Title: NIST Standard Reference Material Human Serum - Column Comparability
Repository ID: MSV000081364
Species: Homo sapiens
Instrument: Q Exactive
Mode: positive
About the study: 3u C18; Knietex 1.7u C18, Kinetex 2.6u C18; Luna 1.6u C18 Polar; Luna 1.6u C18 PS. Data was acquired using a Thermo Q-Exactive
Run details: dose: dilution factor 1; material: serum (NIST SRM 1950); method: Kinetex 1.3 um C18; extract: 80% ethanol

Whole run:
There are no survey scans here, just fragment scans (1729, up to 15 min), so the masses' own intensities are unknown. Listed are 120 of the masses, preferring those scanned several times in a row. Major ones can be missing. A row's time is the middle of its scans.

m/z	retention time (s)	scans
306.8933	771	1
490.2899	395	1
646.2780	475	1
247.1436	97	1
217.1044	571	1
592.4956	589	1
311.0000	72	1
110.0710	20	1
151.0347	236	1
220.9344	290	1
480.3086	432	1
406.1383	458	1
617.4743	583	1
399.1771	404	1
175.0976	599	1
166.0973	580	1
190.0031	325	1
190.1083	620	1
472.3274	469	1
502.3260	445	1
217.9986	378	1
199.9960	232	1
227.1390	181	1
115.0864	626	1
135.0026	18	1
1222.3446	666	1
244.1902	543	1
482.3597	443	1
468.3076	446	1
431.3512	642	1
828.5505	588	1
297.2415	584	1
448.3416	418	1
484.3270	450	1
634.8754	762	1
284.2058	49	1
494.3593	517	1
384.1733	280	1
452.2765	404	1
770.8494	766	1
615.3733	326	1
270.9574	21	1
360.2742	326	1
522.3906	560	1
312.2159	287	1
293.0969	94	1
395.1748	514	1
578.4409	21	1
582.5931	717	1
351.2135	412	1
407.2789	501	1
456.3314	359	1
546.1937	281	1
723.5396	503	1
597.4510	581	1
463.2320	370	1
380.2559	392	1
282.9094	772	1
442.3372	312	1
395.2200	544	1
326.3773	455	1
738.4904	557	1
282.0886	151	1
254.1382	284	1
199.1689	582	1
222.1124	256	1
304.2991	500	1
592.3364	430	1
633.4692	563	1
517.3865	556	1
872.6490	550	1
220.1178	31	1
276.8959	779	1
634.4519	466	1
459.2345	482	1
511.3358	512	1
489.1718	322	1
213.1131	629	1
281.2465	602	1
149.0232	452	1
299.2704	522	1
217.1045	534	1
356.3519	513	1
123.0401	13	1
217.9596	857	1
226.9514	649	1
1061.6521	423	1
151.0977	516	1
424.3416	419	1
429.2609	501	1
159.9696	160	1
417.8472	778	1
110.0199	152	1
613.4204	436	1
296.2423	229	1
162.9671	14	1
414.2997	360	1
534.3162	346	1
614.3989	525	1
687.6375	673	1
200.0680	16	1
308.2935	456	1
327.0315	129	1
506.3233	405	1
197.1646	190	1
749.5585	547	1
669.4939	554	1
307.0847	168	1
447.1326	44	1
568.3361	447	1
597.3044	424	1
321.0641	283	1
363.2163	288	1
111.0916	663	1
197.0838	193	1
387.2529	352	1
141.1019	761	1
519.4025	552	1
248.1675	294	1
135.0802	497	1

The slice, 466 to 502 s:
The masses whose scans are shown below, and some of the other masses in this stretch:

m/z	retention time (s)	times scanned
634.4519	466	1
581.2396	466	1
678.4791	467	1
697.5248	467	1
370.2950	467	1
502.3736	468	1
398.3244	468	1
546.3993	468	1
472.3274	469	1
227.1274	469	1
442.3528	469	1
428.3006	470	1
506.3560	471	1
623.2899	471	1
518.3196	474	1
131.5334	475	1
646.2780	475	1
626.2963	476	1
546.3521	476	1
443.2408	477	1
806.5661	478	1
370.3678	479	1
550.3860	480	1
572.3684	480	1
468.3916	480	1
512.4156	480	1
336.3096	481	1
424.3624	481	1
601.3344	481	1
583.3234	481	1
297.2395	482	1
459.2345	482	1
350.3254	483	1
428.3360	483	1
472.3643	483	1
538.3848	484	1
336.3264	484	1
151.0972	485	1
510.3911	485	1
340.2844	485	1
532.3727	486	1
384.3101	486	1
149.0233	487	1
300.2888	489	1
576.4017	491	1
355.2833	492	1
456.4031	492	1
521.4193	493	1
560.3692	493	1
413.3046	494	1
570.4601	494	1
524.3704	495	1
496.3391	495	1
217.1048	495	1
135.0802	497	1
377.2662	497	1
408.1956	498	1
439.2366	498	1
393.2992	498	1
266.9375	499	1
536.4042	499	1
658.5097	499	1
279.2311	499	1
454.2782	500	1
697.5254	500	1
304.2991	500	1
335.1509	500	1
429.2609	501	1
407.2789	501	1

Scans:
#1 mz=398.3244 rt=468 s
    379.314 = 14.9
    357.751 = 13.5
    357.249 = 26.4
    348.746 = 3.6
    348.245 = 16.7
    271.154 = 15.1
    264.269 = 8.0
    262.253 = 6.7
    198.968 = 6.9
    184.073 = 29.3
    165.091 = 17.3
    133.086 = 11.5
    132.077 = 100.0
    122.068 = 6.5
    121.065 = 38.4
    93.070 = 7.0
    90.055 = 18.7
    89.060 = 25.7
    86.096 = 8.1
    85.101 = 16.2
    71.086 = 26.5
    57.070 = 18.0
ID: Low-mass fragments fit 133.086 C6H13O3+, 121.065 C8H9O+, 93.070 C7H9+, 90.055 C3H8NO2+, 89.060 C4H9O2+, 86.096 C5H12N+, 85.101 C6H13+, 71.086 C5H11+, 57.070 C4H9+. Possible markers: 89.060 (polyethylene glycol unit).

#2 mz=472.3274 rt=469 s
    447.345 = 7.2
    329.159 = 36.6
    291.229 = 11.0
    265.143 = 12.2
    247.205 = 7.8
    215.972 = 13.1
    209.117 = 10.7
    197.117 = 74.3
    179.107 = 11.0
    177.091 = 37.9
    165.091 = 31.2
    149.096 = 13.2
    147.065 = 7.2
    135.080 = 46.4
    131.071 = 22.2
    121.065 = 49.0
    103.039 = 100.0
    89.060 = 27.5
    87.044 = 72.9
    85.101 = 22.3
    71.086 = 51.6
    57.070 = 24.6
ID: Tentatively CCCCCCCCCc1ccc(OCCOCCOCCOCCOCC(=O)O)cc1 or a related isomer (C25H42O7, [M+NH4]+).
Candidates for C25H42O7 [M+NH4]+, with the chance of each: CCCCCCCCCc1ccc(OCCOCCOCCOCCOCC(=O)O)cc1, p=11%; CCC(C)CCC(CC)c1ccc(OCCOCCOCCOCCOCC(=O)O)cc1, p=9%; CCCCCCC(C)(C)c1ccc(OCCOCCOCCOCCOCC(=O)O)cc1 (in silico), p=5%; other, p=75%
Fragment ions: 329.159: C16H25O7+; 247.205: C17H27O+; 209.117: C12H17O3+; 197.117: C11H17O3+; 179.107: C11H15O2+; 177.091: C11H13O2+; 165.091: C10H13O2+; 149.096: C10H13O+; 147.065: C6H11O4+; 135.080: C9H11O+; 131.071: C6H11O3+; 121.065: C8H9O+; 103.039: C4H7O3+; 87.044: C4H7O2+; 85.101: C6H13+; 71.086: C5H11+; 57.070: C4H9+

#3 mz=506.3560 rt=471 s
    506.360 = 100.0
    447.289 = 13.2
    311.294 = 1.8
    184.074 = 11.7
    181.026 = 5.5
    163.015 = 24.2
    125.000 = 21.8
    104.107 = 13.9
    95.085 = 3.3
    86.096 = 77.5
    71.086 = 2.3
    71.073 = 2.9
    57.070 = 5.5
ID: Low-mass fragments fit 104.107 C5H14NO+, 86.096 C5H12N+, 57.070 C4H9+. Possible markers: 104.107 (choline).

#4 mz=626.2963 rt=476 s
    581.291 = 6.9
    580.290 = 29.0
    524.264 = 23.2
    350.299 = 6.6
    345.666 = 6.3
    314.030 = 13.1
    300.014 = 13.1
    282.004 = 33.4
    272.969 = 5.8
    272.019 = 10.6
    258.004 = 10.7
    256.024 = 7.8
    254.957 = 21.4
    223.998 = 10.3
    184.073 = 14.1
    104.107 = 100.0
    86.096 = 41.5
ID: Mass differences fit CH2O2 to 580.290. Low-mass fragments fit 104.107 C5H14NO+, 86.096 C5H12N+. Possible markers: 104.107 (choline).

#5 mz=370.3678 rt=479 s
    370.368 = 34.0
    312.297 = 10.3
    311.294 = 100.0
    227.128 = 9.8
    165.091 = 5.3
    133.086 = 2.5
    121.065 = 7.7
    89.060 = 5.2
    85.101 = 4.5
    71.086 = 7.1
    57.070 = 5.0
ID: Tentatively Choline stearate, CCCCCCCCCCCCCCCCCC(=O)OCC[N+](C)(C)C or a related isomer (C23H48NO2, [M]+). Class: Organonitrogen compounds.
Candidates for C23H48NO2 [M]+, with the chance of each: Choline stearate, CCCCCCCCCCCCCCCCCC(=O)OCC[N+](C)(C)C, p=46%; other, p=54%
Fragment ions: 370.368: precursor; 311.294: C20H39O2+; 85.101: C6H13+; 71.086: C5H11+; 57.070: C4H9+

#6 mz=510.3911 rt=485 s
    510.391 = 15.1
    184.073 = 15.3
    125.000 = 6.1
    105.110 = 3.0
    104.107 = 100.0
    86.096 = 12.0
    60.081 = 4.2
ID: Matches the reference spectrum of LPC O-18:0: C26H56NO6P, ion [M+H]+. Class: ether lysophosphatidylcholine.
Fragment ions: 510.391: precursor; 184.073: C5H15NO4P+; 125.000: C2H6O4P+; 104.107: C5H14NO+; 86.096: C5H12N+; 60.081: C3H10N+

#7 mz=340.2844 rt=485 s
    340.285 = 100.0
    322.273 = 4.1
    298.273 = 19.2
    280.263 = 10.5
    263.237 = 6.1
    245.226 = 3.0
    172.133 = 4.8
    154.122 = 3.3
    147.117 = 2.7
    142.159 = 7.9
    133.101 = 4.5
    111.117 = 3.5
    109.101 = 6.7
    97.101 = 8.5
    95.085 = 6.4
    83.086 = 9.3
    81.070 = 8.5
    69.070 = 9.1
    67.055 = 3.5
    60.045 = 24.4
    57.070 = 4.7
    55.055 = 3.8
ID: The ion is C20H38NO3+.
Fragment ions: 340.285: precursor; 322.273: C20H36NO2+; 298.273: C18H36NO2+; 280.263: C18H34NO+; 263.237: C18H31O+; 245.226: C18H29+; 172.133: C9H18NO2+; 154.122: C9H16NO+; 147.117: C11H15+; 142.159: C9H20N+; 133.101: C10H13+; 111.117: C8H15+; 109.101: C8H13+; 97.101: C7H13+; 95.085: C7H11+; 83.086: C6H11+; 81.070: C6H9+; 69.070: C5H9+; 67.055: C5H7+; 60.045: C2H6NO+; 57.070: C4H9+; 55.055: C4H7+

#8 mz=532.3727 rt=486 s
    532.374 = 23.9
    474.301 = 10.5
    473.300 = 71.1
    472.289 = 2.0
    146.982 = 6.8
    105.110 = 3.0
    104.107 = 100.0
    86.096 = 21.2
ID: Elutes with scan 6, and the two masses fit one molecule, C26H56NO6P, as [M+H]+ there and [M+Na]+ here. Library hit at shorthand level: LPC O-18:0 | C26H56NO6P | [M+Na]+.
Fragment ions: 532.374: precursor; 473.300: C23H47NaO6P+; 146.982: C2H5NaO4P+; 104.107: C5H14NO+; 86.096: C5H12N+

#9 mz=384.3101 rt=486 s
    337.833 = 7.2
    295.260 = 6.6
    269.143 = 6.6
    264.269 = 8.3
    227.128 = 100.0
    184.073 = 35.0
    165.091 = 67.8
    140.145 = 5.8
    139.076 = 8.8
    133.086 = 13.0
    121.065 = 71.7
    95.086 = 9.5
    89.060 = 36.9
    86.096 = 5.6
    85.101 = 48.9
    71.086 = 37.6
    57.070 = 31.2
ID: The ion is best explained as C22H42NO4+.
Fragment ions: 264.269: C18H34N+; 227.128: C12H19O4+; 165.091: C10H13O2+; 139.076: C8H11O2+; 121.065: C8H9O+; 95.086: C7H11+; 86.096: C5H12N+; 85.101: C6H13+; 71.086: C5H11+; 57.070: C4H9+

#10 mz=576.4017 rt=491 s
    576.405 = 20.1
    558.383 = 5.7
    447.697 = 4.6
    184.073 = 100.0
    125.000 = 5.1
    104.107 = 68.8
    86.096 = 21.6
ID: LPC 22:2, C30H58NO7P, [M+H]+; lysophosphatidylcholine by its class-specific fragments. Double-bond position and branching are not determined.
Fragment ions: 576.405: precursor; 184.073: C5H15NO4P+; 125.000: C2H6O4P+; 104.107: C5H14NO+; 86.096: C5H12N+

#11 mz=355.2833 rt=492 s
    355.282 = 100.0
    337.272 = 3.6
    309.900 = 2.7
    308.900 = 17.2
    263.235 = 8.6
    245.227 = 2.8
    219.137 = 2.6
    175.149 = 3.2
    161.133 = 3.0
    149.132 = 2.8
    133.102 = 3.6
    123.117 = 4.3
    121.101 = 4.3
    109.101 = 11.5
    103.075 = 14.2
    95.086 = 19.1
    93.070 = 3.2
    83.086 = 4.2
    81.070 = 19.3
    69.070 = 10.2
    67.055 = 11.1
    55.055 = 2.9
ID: Ion formula probably C21H39O4+.
Fragment ions: 355.282: precursor; 337.272: C21H37O3+; 245.227: C18H29+; 175.149: C13H19+; 161.133: C12H17+; 149.132: C11H17+; 123.117: C9H15+; 121.101: C9H13+; 109.101: C8H13+; 103.075: C5H11O2+; 95.086: C7H11+; 93.070: C7H9+; 83.086: C6H11+; 81.070: C6H9+; 69.070: C5H9+; 67.055: C5H7+; 55.055: C4H7+

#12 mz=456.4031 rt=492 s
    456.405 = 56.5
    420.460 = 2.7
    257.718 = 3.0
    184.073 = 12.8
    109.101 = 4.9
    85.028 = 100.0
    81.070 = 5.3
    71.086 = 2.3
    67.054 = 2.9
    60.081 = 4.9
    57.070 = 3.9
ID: The ion is C27H54NO4+. Class: Fatty Acyls.
Fragment ions: 456.405: precursor; 109.101: C8H13+; 85.028: C4H5O2+; 81.070: C6H9+; 60.081: C3H10N+

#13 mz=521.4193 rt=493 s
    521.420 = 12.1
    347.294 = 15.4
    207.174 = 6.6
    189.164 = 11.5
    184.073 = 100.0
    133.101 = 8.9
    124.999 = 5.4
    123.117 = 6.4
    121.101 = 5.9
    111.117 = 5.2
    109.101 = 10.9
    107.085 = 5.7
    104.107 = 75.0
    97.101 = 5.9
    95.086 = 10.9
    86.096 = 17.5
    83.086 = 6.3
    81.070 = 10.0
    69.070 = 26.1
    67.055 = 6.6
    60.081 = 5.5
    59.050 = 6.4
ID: Low-mass fragments fit 133.101 C10H13+, 123.117 C9H15+, 121.101 C9H13+, 111.117 C8H15+, 109.101 C8H13+, 107.085 C8H11+, 104.107 C5H14NO+, 97.101 C7H13+, 95.086 C7H11+, 86.096 C5H12N+, 83.086 C6H11+, 81.070 C6H9+, 69.070 C5H9+, 67.055 C5H7+, 60.081 C3H10N+, 59.050 C3H7O+. Possible markers: 104.107 (choline).

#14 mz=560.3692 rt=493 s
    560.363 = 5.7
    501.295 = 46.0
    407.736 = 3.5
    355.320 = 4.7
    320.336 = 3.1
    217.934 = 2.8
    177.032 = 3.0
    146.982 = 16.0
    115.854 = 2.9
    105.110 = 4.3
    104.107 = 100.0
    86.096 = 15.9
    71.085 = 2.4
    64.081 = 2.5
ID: Likely the lipid LPC 19:0 (C27H56NO7P, [M+Na]+).
Fragment ions: 560.363: precursor; 501.295: C24H47NaO7P+; 355.320: C22H43O3+; 146.982: C2H5NaO4P+; 104.107: C5H14NO+; 86.096: C5H12N+

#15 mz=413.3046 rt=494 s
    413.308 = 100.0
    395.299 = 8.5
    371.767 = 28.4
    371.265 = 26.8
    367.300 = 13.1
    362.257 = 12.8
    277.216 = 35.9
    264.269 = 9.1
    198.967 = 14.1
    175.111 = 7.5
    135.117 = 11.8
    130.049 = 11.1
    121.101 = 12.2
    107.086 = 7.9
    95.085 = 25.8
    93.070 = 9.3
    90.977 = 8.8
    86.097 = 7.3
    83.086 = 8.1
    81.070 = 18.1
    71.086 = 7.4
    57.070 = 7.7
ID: Mass differences fit CH2O2 to 367.300. Low-mass fragments fit 135.117 C10H15+, 130.049 C5H8NO3+, 121.101 C9H13+, 107.086 C8H11+, 95.085 C7H11+, 93.070 C7H9+, 86.097 C5H12N+, 83.086 C6H11+, 81.070 C6H9+, 71.086 C5H11+, 57.070 C4H9+. Possible markers: 86.097 (leucine or isoleucine immonium).

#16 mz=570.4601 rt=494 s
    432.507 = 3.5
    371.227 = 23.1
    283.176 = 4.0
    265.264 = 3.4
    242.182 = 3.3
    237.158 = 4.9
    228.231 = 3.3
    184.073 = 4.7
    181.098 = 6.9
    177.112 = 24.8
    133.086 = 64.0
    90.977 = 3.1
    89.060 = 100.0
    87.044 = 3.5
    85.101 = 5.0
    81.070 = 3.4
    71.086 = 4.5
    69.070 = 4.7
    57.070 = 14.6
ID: Likely formula C29H60O9 ([M+NH4]+, ion C29H64NO9+). Class: Organooxygen compounds.
Candidates for C29H60O9 [M+NH4]+, with the chance of each: CCCCCCCCCCCC(C)OCCOCCOCCOCCOCCOCCOCCOCCO, p=26%; CCCCCCCCCCCCCOCCOCCOCCOCCOCCOCCOCCOCCO, p=14%; CCCCCCCCCCC(CC)OCCOCCOCCOCCOCCOCCOCCOCCO (in silico), p=4%; CCCCCCC(CCCCCC)OCCOCCOCCOCCOCCOCCOCCOCCO (in silico), p=3%; other, p=53%
Fragment ions: 371.227: C16H35O9+; 177.112: C8H17O4+; 133.086: C6H13O3+; 89.060: C4H9O2+; 85.101: C6H13+; 71.086: C5H11+; 69.070: C5H9+; 57.070: C4H9+

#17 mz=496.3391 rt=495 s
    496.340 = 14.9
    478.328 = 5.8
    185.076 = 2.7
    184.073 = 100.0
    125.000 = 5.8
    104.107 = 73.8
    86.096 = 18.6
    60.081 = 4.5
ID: [M+H]+ of LPC 16:0, C24H50NO7P (rule-based lipid annotation). The spectrum gives chain length, not branching or attachment site.
Fragment ions: 496.340: precursor; 478.328: C24H49NO6P+; 184.073: C5H15NO4P+; 125.000: C2H6O4P+; 104.107: C5H14NO+; 86.096: C5H12N+; 60.081: C3H10N+

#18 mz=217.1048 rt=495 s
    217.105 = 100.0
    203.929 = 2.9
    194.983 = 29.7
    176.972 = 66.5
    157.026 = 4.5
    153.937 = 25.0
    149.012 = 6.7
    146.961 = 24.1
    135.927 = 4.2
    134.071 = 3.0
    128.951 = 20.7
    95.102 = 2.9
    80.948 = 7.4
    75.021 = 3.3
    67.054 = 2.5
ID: Likely inorganic or metal-containing ion.

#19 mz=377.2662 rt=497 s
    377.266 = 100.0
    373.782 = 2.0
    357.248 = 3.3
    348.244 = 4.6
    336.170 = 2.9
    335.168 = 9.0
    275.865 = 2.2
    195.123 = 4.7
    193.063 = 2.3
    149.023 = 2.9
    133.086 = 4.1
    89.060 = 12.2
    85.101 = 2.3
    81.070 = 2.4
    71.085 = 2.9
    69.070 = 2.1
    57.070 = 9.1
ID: Likely the lipid MG 18:2 (C21H38O4, [M+Na]+). Another ion of the same compound would help confirm this.
Fragment ions: 377.266: precursor; 85.101: C6H13+; 81.070: C6H9+; 71.085: C5H11+; 69.070: C5H9+; 57.070: C4H9+

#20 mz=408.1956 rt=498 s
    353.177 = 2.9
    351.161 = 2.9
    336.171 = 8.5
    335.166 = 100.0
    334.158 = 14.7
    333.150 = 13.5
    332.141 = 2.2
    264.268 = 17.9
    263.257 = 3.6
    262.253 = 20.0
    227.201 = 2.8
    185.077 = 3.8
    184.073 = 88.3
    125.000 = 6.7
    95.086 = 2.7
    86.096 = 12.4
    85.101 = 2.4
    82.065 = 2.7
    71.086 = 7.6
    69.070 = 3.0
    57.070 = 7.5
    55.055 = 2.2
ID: Low-mass fragments fit 86.096 C5H12N+, 71.086 C5H11+, 57.070 C4H9+.

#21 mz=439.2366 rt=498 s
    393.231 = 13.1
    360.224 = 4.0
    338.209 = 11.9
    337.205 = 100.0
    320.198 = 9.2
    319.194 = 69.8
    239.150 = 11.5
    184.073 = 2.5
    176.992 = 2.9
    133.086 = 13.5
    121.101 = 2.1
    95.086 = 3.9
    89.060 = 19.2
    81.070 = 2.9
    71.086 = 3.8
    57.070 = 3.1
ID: Mass differences fit CH2O2 to 393.231. Low-mass fragments fit 133.086 C6H13O3+, 89.060 C4H9O2+. Possible markers: 89.060 (polyethylene glycol unit).

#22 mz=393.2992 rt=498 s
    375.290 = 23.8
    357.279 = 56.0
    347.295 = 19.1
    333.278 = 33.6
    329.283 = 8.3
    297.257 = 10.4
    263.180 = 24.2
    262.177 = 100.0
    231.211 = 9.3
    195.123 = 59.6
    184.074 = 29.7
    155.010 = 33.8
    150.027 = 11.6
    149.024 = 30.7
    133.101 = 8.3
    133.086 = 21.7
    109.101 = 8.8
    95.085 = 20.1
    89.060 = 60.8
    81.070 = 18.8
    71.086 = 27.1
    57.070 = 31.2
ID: The ion is C24H41O4+.
Fragment ions: 375.290: C24H39O3+; 357.279: C24H37O2+; 347.295: C23H39O2+; 333.278: C22H37O2+; 329.283: C23H37O+; 297.257: C22H33+; 231.211: C17H27+; 149.024: C8H5O3+; 133.101: C10H13+; 109.101: C8H13+; 95.085: C7H11+; 81.070: C6H9+; 71.086: C5H11+; 57.070: C4H9+

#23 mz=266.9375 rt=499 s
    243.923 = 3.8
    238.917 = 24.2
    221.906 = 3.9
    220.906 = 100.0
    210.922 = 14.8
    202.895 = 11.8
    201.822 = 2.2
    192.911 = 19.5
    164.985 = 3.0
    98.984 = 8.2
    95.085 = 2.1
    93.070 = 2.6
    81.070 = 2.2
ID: Likely inorganic or metal-containing ion.

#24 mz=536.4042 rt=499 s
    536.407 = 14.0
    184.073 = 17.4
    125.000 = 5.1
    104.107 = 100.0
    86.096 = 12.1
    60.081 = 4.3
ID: Likely formula C28H58NO6P ([M+H]+, ion C28H59NO6P+).
Fragment ions: 536.407: precursor; 184.073: C5H15NO4P+; 125.000: C2H6O4P+; 104.107: C5H14NO+; 86.096: C5H12N+; 60.081: C3H10N+

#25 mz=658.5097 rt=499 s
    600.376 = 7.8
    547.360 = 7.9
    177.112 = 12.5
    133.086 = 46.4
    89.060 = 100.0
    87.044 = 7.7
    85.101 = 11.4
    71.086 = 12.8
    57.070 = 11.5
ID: Tentatively C13-Alcohol-10-ethoxylate, CCCCCCCCCCCCCOCCOCCOCCOCCOCCOCCOCCOCCOCCOCCO or a related isomer (C33H68O11, [M+NH4]+). Class: Organooxygen compounds.
Candidates for C33H68O11 [M+NH4]+, with the chance of each: C13-Alcohol-10-ethoxylate, CCCCCCCCCCCCCOCCOCCOCCOCCOCCOCCOCCOCCOCCOCCO, p=38%; CC(C)CCCCCCCCCCOCCOCCOCCOCCOCCOCCOCCOCCOCCOCCO, p=4%; other, p=58%
Fragment ions: 177.112: C8H17O4+; 133.086: C6H13O3+; 89.060: C4H9O2+; 87.044: C4H7O2+; 85.101: C6H13+; 71.086: C5H11+; 57.070: C4H9+

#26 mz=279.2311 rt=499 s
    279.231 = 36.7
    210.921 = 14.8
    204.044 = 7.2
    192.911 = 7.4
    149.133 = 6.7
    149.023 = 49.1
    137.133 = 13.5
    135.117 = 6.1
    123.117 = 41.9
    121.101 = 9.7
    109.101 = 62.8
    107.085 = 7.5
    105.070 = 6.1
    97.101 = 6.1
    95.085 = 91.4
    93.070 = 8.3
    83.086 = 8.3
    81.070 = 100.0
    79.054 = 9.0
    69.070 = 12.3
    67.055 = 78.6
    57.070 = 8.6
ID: The ion is C18H31O2+. Class: Fatty Acyls.
Fragment ions: 279.231: precursor; 149.133: C11H17+; 137.133: C10H17+; 135.117: C10H15+; 123.117: C9H15+; 121.101: C9H13+; 109.101: C8H13+; 107.085: C8H11+; 105.070: C8H9+; 97.101: C7H13+; 95.085: C7H11+; 93.070: C7H9+; 83.086: C6H11+; 81.070: C6H9+; 79.054: C6H7+; 69.070: C5H9+; 67.055: C5H7+; 57.070: C4H9+

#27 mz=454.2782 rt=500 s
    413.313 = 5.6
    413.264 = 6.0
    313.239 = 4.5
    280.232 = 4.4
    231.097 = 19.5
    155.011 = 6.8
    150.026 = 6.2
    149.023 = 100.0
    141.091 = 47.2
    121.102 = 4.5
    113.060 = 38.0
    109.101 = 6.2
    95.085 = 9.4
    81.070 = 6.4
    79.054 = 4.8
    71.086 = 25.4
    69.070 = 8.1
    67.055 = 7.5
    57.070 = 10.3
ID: Low-mass fragments fit 141.091 C8H13O2+, 113.060 C6H9O2+, 109.101 C8H13+, 95.085 C7H11+, 81.070 C6H9+, 71.086 C5H11+, 69.070 C5H9+, 67.055 C5H7+, 57.070 C4H9+.

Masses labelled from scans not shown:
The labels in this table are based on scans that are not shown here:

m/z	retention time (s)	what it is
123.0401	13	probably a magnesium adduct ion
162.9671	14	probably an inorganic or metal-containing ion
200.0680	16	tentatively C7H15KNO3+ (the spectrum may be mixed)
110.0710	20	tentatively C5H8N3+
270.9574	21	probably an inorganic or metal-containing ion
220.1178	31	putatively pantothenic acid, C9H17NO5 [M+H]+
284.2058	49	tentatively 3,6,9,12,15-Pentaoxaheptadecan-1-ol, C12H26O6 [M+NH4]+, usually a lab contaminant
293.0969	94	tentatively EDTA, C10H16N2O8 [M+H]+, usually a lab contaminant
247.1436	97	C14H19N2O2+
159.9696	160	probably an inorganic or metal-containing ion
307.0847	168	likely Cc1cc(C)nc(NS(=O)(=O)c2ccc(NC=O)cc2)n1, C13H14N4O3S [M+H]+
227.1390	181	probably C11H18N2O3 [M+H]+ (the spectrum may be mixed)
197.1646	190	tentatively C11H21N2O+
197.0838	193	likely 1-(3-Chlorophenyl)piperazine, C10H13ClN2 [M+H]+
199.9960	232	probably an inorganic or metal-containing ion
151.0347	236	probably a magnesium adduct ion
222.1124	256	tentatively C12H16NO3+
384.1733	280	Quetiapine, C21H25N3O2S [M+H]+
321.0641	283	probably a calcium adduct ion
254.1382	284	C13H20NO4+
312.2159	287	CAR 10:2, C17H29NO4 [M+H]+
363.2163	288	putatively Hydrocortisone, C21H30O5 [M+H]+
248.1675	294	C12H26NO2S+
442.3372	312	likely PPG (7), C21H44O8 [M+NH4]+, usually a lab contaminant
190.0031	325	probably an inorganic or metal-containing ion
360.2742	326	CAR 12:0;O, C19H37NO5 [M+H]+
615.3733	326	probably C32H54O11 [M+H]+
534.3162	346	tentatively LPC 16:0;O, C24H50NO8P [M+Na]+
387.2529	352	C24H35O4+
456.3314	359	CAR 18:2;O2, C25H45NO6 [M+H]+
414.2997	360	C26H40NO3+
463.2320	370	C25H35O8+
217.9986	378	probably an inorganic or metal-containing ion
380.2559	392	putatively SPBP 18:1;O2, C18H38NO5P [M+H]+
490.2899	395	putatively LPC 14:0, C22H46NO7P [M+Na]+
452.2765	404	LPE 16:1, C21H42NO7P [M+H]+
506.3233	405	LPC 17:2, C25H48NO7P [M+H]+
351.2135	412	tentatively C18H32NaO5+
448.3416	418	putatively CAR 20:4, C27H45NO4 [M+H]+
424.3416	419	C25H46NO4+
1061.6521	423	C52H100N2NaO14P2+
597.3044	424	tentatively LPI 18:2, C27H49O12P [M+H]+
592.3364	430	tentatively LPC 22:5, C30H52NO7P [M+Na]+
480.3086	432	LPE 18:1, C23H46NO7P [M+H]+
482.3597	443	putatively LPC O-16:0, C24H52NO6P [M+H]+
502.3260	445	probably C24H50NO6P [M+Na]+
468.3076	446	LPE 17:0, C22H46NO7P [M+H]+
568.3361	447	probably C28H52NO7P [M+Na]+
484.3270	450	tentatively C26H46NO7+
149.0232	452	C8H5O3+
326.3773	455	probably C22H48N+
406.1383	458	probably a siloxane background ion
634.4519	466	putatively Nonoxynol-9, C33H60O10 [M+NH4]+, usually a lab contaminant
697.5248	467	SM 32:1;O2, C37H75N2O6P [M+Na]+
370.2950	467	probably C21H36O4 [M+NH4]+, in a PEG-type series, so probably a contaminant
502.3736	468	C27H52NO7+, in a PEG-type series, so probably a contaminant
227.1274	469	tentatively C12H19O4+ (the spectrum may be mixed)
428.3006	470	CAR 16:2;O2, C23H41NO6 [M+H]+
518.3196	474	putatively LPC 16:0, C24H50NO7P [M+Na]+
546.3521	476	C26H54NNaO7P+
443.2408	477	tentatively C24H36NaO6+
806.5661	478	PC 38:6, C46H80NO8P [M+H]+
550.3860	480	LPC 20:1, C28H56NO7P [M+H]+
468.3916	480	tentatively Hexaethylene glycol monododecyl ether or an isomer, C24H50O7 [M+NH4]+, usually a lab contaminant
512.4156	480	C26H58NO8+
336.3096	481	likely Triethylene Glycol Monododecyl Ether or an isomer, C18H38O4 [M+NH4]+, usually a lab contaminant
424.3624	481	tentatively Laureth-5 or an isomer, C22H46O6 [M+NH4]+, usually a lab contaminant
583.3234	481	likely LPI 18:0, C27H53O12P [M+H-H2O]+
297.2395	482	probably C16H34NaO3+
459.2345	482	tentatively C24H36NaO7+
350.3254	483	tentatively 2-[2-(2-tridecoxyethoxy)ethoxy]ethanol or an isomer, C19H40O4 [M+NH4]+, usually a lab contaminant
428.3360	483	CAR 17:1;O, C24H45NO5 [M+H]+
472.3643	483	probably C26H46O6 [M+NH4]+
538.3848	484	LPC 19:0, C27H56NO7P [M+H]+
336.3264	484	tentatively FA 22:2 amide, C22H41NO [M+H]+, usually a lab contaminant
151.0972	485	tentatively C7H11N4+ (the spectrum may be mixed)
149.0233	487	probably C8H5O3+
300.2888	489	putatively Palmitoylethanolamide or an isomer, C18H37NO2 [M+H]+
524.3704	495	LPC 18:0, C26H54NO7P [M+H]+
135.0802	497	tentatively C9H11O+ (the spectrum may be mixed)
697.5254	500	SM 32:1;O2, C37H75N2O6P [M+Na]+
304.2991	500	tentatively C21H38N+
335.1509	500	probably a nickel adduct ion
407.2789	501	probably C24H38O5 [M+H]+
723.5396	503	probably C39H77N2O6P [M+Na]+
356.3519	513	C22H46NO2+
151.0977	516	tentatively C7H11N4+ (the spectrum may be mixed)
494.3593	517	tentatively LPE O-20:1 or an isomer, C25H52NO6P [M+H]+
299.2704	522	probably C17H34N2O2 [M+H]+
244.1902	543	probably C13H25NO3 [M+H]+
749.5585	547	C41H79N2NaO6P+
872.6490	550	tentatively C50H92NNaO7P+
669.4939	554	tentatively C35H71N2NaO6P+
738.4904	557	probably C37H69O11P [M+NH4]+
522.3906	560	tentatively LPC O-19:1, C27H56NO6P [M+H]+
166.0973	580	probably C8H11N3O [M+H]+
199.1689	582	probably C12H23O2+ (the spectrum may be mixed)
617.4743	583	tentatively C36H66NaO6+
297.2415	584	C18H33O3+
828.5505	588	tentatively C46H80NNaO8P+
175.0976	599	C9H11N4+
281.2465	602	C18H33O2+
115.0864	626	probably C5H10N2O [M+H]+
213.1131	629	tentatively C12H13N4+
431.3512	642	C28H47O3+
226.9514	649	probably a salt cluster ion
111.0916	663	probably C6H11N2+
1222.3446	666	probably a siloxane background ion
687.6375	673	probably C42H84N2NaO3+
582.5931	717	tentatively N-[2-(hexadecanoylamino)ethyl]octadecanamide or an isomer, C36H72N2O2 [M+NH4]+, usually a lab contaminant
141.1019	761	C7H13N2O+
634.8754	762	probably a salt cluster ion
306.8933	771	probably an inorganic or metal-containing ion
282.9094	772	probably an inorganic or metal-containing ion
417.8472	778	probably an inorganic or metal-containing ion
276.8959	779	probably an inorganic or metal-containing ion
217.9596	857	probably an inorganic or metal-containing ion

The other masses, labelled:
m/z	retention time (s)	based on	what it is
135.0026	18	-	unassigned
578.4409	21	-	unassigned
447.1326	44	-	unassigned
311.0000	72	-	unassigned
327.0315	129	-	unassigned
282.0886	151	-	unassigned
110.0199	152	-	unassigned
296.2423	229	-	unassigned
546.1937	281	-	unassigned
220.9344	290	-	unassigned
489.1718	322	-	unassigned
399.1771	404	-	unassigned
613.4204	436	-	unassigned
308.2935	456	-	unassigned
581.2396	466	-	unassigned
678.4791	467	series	likely an ethoxylated polymer, in a series 44.026 Da apart in neutral mass
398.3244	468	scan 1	unassigned
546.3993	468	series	likely an ethoxylated polymer, in a series 44.026 Da apart in neutral mass
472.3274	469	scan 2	tentatively CCCCCCCCCc1ccc(OCCOCCOCCOCCOCC(=O)O)cc1 or an isomer, C25H42O7 [M+NH4]+, usually a lab contaminant
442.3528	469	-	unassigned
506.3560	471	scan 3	unassigned
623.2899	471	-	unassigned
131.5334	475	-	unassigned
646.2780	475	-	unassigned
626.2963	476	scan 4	unassigned
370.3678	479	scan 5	tentatively Choline stearate or an isomer, C23H48NO2 [M]+
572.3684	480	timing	probably [M+Na]+ of the molecule that gives 550.3860 (LPC 20:1)
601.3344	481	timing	probably [M+H]+ of the molecule that gives 583.3234 (likely LPI 18:0)
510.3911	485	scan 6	putatively LPC O-18:0, C26H56NO6P [M+H]+
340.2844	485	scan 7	C20H38NO3+
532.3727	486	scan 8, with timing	probably [M+Na]+ of the molecule that gives 510.3911 (putatively LPC O-18:0)
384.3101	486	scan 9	C22H42NO4+
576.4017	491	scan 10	LPC 22:2, C30H58NO7P [M+H]+
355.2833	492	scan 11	tentatively C21H39O4+
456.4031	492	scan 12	C27H54NO4+
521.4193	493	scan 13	unassigned
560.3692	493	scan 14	likely LPC 19:0, C27H56NO7P [M+Na]+
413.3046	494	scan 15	unassigned
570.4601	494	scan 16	probably C29H60O9 [M+NH4]+
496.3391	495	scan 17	LPC 16:0, C24H50NO7P [M+H]+
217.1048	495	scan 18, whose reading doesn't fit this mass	unassigned
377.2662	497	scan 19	likely MG 18:2, C21H38O4 [M+Na]+
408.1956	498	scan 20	unassigned
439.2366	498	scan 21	unassigned
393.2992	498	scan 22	C24H41O4+
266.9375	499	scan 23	probably an inorganic or metal-containing ion
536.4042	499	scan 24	probably C28H58NO6P [M+H]+
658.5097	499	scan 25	tentatively C13-Alcohol-10-ethoxylate or an isomer, C33H68O11 [M+NH4]+, usually a lab contaminant
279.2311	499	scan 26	C18H31O2+
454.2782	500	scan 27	unassigned
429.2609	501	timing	probably [M+Na]+ of the molecule that gives 407.2789 (C24H38O5)
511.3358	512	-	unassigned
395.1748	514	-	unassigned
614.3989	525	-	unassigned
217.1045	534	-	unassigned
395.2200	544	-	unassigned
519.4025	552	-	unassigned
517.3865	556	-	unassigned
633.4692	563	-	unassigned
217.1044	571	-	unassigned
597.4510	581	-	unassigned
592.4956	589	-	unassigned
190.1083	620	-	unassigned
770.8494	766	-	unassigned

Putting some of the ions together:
- At 480 s, 2 masses probably come from one molecule, LPC 20:1 (C28H56NO7P): 550.3860 [M+H]+ and 572.3684 [M+Na]+.
- At 481 s, 2 masses probably come from one molecule, likely LPI 18:0 (C27H53O12P): 583.3234 [M+H-H2O]+ and 601.3344 [M+H]+.
- At 485 s, 2 masses probably come from one molecule, putatively LPC O-18:0 (C26H56NO6P): 510.3911 [M+H]+ and 532.3727 [M+Na]+.
- At 501 s, 2 masses probably come from one molecule, C24H38O5: 407.2789 [M+H]+ and 429.2609 [M+Na]+.